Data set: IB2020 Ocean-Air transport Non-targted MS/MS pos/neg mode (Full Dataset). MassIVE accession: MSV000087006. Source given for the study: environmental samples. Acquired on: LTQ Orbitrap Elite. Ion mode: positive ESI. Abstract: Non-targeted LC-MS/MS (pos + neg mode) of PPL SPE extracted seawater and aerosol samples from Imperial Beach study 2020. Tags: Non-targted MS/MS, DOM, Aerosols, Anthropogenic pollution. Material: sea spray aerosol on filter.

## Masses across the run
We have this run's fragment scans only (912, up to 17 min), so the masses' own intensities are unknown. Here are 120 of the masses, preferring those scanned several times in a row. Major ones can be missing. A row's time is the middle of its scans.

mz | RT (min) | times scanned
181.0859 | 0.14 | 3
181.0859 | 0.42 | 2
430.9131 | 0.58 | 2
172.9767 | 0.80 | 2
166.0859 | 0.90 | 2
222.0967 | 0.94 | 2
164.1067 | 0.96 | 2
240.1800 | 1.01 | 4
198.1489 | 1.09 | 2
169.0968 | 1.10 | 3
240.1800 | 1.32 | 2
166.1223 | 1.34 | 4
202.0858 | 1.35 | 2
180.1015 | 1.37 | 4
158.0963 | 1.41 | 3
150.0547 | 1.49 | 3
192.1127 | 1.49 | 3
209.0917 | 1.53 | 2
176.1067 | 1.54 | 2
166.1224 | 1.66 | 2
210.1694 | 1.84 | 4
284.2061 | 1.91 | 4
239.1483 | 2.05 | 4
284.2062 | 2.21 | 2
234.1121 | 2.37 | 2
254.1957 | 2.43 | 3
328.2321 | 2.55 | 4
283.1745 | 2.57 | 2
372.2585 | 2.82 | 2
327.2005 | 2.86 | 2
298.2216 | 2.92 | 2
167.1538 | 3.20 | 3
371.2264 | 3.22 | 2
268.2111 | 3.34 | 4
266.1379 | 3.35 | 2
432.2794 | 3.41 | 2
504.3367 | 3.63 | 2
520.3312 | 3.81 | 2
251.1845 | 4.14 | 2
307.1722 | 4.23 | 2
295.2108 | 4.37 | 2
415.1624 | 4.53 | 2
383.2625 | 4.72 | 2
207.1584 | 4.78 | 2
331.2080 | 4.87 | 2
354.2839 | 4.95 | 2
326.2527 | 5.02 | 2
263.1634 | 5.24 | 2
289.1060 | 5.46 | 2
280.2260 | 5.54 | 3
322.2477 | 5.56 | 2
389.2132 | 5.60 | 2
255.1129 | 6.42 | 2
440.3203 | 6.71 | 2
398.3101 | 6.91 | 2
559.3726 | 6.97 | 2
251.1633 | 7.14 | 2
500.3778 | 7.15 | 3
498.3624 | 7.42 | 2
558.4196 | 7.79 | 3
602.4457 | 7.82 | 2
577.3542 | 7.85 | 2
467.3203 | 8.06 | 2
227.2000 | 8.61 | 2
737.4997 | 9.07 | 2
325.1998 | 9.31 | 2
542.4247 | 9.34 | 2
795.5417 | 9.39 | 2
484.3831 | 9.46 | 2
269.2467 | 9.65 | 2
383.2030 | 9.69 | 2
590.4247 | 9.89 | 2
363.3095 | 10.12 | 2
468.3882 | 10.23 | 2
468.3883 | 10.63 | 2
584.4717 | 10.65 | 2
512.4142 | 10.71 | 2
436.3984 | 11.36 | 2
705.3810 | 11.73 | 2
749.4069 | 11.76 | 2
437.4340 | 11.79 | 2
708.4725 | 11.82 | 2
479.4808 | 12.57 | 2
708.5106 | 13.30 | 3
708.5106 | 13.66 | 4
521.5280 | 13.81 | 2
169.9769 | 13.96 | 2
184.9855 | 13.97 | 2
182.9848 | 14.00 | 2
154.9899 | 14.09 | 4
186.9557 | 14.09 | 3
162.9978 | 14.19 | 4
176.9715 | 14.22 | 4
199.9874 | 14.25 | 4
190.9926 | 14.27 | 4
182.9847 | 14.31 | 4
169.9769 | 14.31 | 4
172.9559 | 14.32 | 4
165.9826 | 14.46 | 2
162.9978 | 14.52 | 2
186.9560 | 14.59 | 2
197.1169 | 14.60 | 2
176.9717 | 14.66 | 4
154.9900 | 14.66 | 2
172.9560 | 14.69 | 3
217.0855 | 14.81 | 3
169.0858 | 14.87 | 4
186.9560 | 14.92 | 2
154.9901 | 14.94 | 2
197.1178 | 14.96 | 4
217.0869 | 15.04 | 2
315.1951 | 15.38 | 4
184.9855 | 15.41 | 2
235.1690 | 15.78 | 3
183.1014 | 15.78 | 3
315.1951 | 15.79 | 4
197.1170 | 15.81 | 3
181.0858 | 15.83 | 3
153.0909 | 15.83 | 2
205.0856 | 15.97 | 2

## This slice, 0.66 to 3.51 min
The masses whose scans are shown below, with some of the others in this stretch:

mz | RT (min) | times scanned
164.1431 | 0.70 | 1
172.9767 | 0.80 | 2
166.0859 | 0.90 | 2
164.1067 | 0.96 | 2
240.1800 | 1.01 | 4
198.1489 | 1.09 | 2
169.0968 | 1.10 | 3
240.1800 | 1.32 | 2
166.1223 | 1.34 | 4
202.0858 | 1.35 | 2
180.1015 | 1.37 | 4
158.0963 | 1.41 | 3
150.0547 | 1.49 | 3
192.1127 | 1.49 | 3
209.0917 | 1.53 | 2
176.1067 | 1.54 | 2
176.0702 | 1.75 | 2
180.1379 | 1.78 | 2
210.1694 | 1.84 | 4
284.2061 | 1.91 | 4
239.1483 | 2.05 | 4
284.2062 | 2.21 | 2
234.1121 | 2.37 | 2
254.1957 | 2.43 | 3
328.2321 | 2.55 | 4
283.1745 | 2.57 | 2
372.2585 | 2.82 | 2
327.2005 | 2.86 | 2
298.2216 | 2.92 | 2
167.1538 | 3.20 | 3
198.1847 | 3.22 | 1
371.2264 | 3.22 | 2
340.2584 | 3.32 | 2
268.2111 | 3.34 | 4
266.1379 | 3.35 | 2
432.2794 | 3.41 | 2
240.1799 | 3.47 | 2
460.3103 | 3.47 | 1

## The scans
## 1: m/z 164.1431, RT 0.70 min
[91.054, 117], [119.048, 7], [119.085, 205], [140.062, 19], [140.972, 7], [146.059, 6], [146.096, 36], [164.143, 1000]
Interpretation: The ion is C11H18N+.
Annotated peaks:
  91.054 = C7H7+ (loss of C4H11N)
  119.085 = C9H11+ (loss of C2H7N)
  164.143 = precursor

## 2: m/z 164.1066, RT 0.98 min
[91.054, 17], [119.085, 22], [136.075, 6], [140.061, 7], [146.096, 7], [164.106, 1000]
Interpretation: The ion is C10H14NO+.
Annotated peaks:
  91.054 = C7H7+ (loss of C3H7NO)
  119.085 = C9H11+ (loss of CH3NO)
  136.075 = C8H10NO+ (loss of C2H4)
  146.096 = C10H12N+ (loss of H2O)
  164.106 = precursor

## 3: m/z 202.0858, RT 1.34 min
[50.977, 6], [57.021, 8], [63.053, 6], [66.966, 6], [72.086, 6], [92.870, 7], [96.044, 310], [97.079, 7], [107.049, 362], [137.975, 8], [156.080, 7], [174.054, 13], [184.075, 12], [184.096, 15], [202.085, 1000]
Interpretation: Best ion formula, uncertain: C12H12NO2+.
Annotated peaks:
  96.044 = C5H6NO+
  107.049 = C7H7O+ (loss of C5H5NO)
  202.085 = precursor

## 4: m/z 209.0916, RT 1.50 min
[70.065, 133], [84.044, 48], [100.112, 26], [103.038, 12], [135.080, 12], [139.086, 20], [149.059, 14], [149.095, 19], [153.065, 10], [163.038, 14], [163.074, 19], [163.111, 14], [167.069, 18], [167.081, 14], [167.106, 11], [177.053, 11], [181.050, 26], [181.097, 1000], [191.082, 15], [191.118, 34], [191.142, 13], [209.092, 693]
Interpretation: Best ion formula, uncertain: C10H13N2O3+.
Annotated peaks:
  70.065 = C4H8N+
  84.044 = C4H6NO+
  181.097 = C9H13N2O2+ (loss of CO)
  209.092 = precursor
Candidates, with the chance of each:
  Cyclo(Pro-Glu), O=C(O)CCC1NC(=O)C2CCCN2C1=O as [M+H-H2O]+ (0.49)
  1,7-diazatricyclo[7.3.0.03,7]dodecane-2,6,8-trione, O=C1C2CCC(=O)N2C(=O)C2CCCN12 as [M+H]+ (0.14)
  none of these (0.37)

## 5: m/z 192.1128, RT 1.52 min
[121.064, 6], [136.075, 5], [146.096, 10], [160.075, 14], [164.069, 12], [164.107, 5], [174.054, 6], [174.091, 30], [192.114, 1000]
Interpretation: Small ions: 164.107 C10H14NO+, 146.096 C10H12N+, 136.075 C8H10NO+, 121.064 C8H9O+.

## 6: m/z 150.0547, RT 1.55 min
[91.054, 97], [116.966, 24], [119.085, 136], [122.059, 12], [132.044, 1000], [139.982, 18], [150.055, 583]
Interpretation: The ion is C8H8NO2+.
Annotated peaks:
  91.054 = C7H7+ (loss of CHNO2)
  132.044 = C8H6NO+ (loss of H2O)
  150.055 = precursor

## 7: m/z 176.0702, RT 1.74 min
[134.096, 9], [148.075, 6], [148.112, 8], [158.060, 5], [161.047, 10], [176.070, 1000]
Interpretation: The ion is C10H10NO2+.
Annotated peaks:
  148.075 = C9H10NO+ (loss of CO)
  158.060 = C10H8NO+ (loss of H2O)
  161.047 = C9H7NO2+•
  176.070 = precursor

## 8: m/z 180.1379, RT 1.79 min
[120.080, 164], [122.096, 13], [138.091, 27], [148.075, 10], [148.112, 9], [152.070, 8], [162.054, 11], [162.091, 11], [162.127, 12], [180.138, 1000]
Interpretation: The ion is C11H18NO+.
Annotated peaks:
  120.080 = C8H10N+ (loss of C3H8O)
  122.096 = C8H12N+ (loss of C3H6O)
  138.091 = C8H12NO+ (loss of C3H6)
  148.112 = C10H14N+ (loss of CH4O)
  162.127 = C11H16N+ (loss of H2O)
  180.138 = precursor

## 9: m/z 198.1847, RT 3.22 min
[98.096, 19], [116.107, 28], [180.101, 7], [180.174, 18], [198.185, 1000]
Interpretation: Likely formula C12H23NO ([M+H]+, ion C12H24NO+).
Annotated peaks:
  98.096 = C6H12N+
  116.107 = C6H14NO+ (loss of C6H10)
  180.174 = C12H22N+ (loss of H2O)
  198.185 = precursor

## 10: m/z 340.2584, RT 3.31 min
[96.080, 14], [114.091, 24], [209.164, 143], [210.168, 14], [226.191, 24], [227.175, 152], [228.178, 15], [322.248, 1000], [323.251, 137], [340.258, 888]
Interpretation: [M+H]+ of C18H33N3O3, probably O=C1CCCCCNC(=O)CCCCCNC(=O)CCCCCN1.
Annotated peaks:
  209.164 = C12H21N2O+
  227.175 = C12H23N2O2+
  322.248 = C18H32N3O2+ (loss of H2O)
  340.258 = precursor
Candidates for C18H33N3O3 [M+H]+, with the chance of each:
  O=C1CCCCCNC(=O)CCCCCNC(=O)CCCCCN1 (0.75)
  none of these (0.25)

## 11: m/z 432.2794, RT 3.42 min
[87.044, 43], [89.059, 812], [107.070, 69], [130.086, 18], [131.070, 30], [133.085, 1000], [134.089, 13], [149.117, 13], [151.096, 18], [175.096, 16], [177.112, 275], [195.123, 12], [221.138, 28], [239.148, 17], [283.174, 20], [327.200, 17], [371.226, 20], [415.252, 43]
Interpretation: [M+NH4]+ of C18H38O10, probably Nonaethylene glycol, OCCOCCOCCOCCOCCOCCOCCOCCOCCO.
Annotated peaks:
  87.044 = C4H7O2+
  89.059 = C4H9O2+ (*CCOCCO)
  107.070 = C4H11O3+ (*OCCOCCO)
  133.085 = C6H13O3+ (*CCOCCOCCO)
  177.112 = C8H17O4+ (*CCOCCOCCOCCO)
  415.252 = C18H39O10+ (loss of NH3)
Candidates for C18H38O10 [M+NH4]+, with the chance of each:
  Nonaethylene glycol, OCCOCCOCCOCCOCCOCCOCCOCCOCCO (0.88)
  none of these (0.12)

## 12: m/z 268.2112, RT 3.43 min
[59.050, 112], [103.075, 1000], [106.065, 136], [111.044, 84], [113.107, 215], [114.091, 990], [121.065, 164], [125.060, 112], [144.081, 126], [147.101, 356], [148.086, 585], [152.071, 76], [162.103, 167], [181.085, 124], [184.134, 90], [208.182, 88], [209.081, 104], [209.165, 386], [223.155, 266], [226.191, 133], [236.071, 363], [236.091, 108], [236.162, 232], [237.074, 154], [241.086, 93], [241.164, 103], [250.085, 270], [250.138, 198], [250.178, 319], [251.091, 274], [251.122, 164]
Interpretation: Best ion formula, uncertain: C12H30NO5+. This ion alone may not settle the call.

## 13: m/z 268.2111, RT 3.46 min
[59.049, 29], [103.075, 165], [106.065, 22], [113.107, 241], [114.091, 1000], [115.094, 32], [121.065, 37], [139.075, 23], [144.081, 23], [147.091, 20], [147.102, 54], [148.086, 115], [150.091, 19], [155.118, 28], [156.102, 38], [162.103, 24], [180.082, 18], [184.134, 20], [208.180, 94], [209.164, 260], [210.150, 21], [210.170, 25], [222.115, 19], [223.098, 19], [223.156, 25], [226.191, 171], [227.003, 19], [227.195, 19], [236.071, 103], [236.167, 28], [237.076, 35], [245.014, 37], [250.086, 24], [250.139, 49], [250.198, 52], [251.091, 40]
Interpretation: Small ions: 113.107 C6H13N2+.

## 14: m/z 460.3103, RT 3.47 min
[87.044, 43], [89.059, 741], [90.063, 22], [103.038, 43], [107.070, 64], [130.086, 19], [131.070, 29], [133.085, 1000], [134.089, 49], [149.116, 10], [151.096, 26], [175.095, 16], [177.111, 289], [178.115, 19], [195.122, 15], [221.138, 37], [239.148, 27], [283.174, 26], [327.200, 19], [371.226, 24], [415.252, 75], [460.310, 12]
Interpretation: [M+NH4]+ of C20H42O10; best candidate, uncertain: PEG-10EO, CCOCCOCCOCCOCCOCCOCCOCCOCCOCCO.
Annotated peaks:
  87.044 = C4H7O2+
  89.059 = C4H9O2+
  103.038 = C4H7O3+
  107.070 = C4H11O3+
  133.085 = C6H13O3+
  177.111 = C8H17O4+
  415.252 = C18H39O10+ (loss of C2H7N)
  460.310 = precursor
Candidates for C20H42O10 [M+NH4]+, with the chance of each:
  PEG-10EO, CCOCCOCCOCCOCCOCCOCCOCCOCCOCCO (0.55)
  none of these (0.45)

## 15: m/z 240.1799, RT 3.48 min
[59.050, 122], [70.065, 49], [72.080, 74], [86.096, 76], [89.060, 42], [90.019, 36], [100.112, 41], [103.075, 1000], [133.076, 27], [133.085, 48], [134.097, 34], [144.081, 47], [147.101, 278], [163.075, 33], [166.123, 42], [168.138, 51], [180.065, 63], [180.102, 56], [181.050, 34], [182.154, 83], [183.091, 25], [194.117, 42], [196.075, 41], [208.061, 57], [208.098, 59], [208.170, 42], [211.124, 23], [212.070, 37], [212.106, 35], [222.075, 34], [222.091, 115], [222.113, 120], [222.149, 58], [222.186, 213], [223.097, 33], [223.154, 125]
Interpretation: [M+NH4]+ of C10H22O5, probably Tetraglyme, COCCOCCOCCOCCOC.
Annotated peaks:
  59.050 = C3H7O+
  89.060 = C4H9O2+ (*COCCOC)
  103.075 = C5H11O2+ (*CCOCCOC)
  147.101 = C7H15O3+ (*CCOCCOCCOC)
  168.138 = C10H18NO+
  223.154 = C10H23O5+ (loss of NH3)
Candidates for C10H22O5 [M+NH4]+, with the chance of each:
  Tetraglyme, COCCOCCOCCOCCOC (0.85)
  none of these (0.15)

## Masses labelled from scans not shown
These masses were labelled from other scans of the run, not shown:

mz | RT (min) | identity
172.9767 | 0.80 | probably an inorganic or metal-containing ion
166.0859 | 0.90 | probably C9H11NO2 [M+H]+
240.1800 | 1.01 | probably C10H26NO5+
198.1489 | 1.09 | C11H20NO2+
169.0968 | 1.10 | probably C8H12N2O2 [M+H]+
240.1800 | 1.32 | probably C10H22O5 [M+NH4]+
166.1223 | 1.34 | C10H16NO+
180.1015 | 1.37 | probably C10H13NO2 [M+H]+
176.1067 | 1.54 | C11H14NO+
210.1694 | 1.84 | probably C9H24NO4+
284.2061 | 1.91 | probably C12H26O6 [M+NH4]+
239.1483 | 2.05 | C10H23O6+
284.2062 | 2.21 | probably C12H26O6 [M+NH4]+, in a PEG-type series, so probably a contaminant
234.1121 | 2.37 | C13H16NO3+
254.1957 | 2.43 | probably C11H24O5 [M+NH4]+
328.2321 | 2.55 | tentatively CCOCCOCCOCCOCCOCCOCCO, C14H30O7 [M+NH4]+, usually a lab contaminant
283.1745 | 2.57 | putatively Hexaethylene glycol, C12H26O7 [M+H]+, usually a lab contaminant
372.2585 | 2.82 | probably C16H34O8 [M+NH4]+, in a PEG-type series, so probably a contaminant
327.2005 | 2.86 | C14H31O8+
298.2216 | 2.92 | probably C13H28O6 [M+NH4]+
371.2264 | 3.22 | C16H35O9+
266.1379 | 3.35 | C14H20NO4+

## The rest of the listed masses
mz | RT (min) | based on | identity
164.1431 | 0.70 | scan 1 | C11H18N+
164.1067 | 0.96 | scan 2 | C10H14NO+
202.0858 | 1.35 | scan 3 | tentatively C12H12NO2+
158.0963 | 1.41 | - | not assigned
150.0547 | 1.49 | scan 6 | C8H8NO2+
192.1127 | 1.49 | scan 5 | not assigned
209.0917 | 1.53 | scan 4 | tentatively C10H13N2O3+
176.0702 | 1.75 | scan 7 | C10H10NO2+
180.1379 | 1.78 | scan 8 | C11H18NO+
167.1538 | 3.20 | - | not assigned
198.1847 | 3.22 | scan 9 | probably C12H23NO [M+H]+
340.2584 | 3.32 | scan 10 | likely O=C1CCCCCNC(=O)CCCCCNC(=O)CCCCCN1, C18H33N3O3 [M+H]+, usually a lab contaminant
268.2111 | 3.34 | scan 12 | tentatively C12H30NO5+
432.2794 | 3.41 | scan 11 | likely Nonaethylene glycol, C18H38O10 [M+NH4]+, usually a lab contaminant
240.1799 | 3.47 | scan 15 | likely Tetraglyme, C10H22O5 [M+NH4]+, usually a lab contaminant
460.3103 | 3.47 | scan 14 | tentatively PEG-10EO, C20H42O10 [M+NH4]+, usually a lab contaminant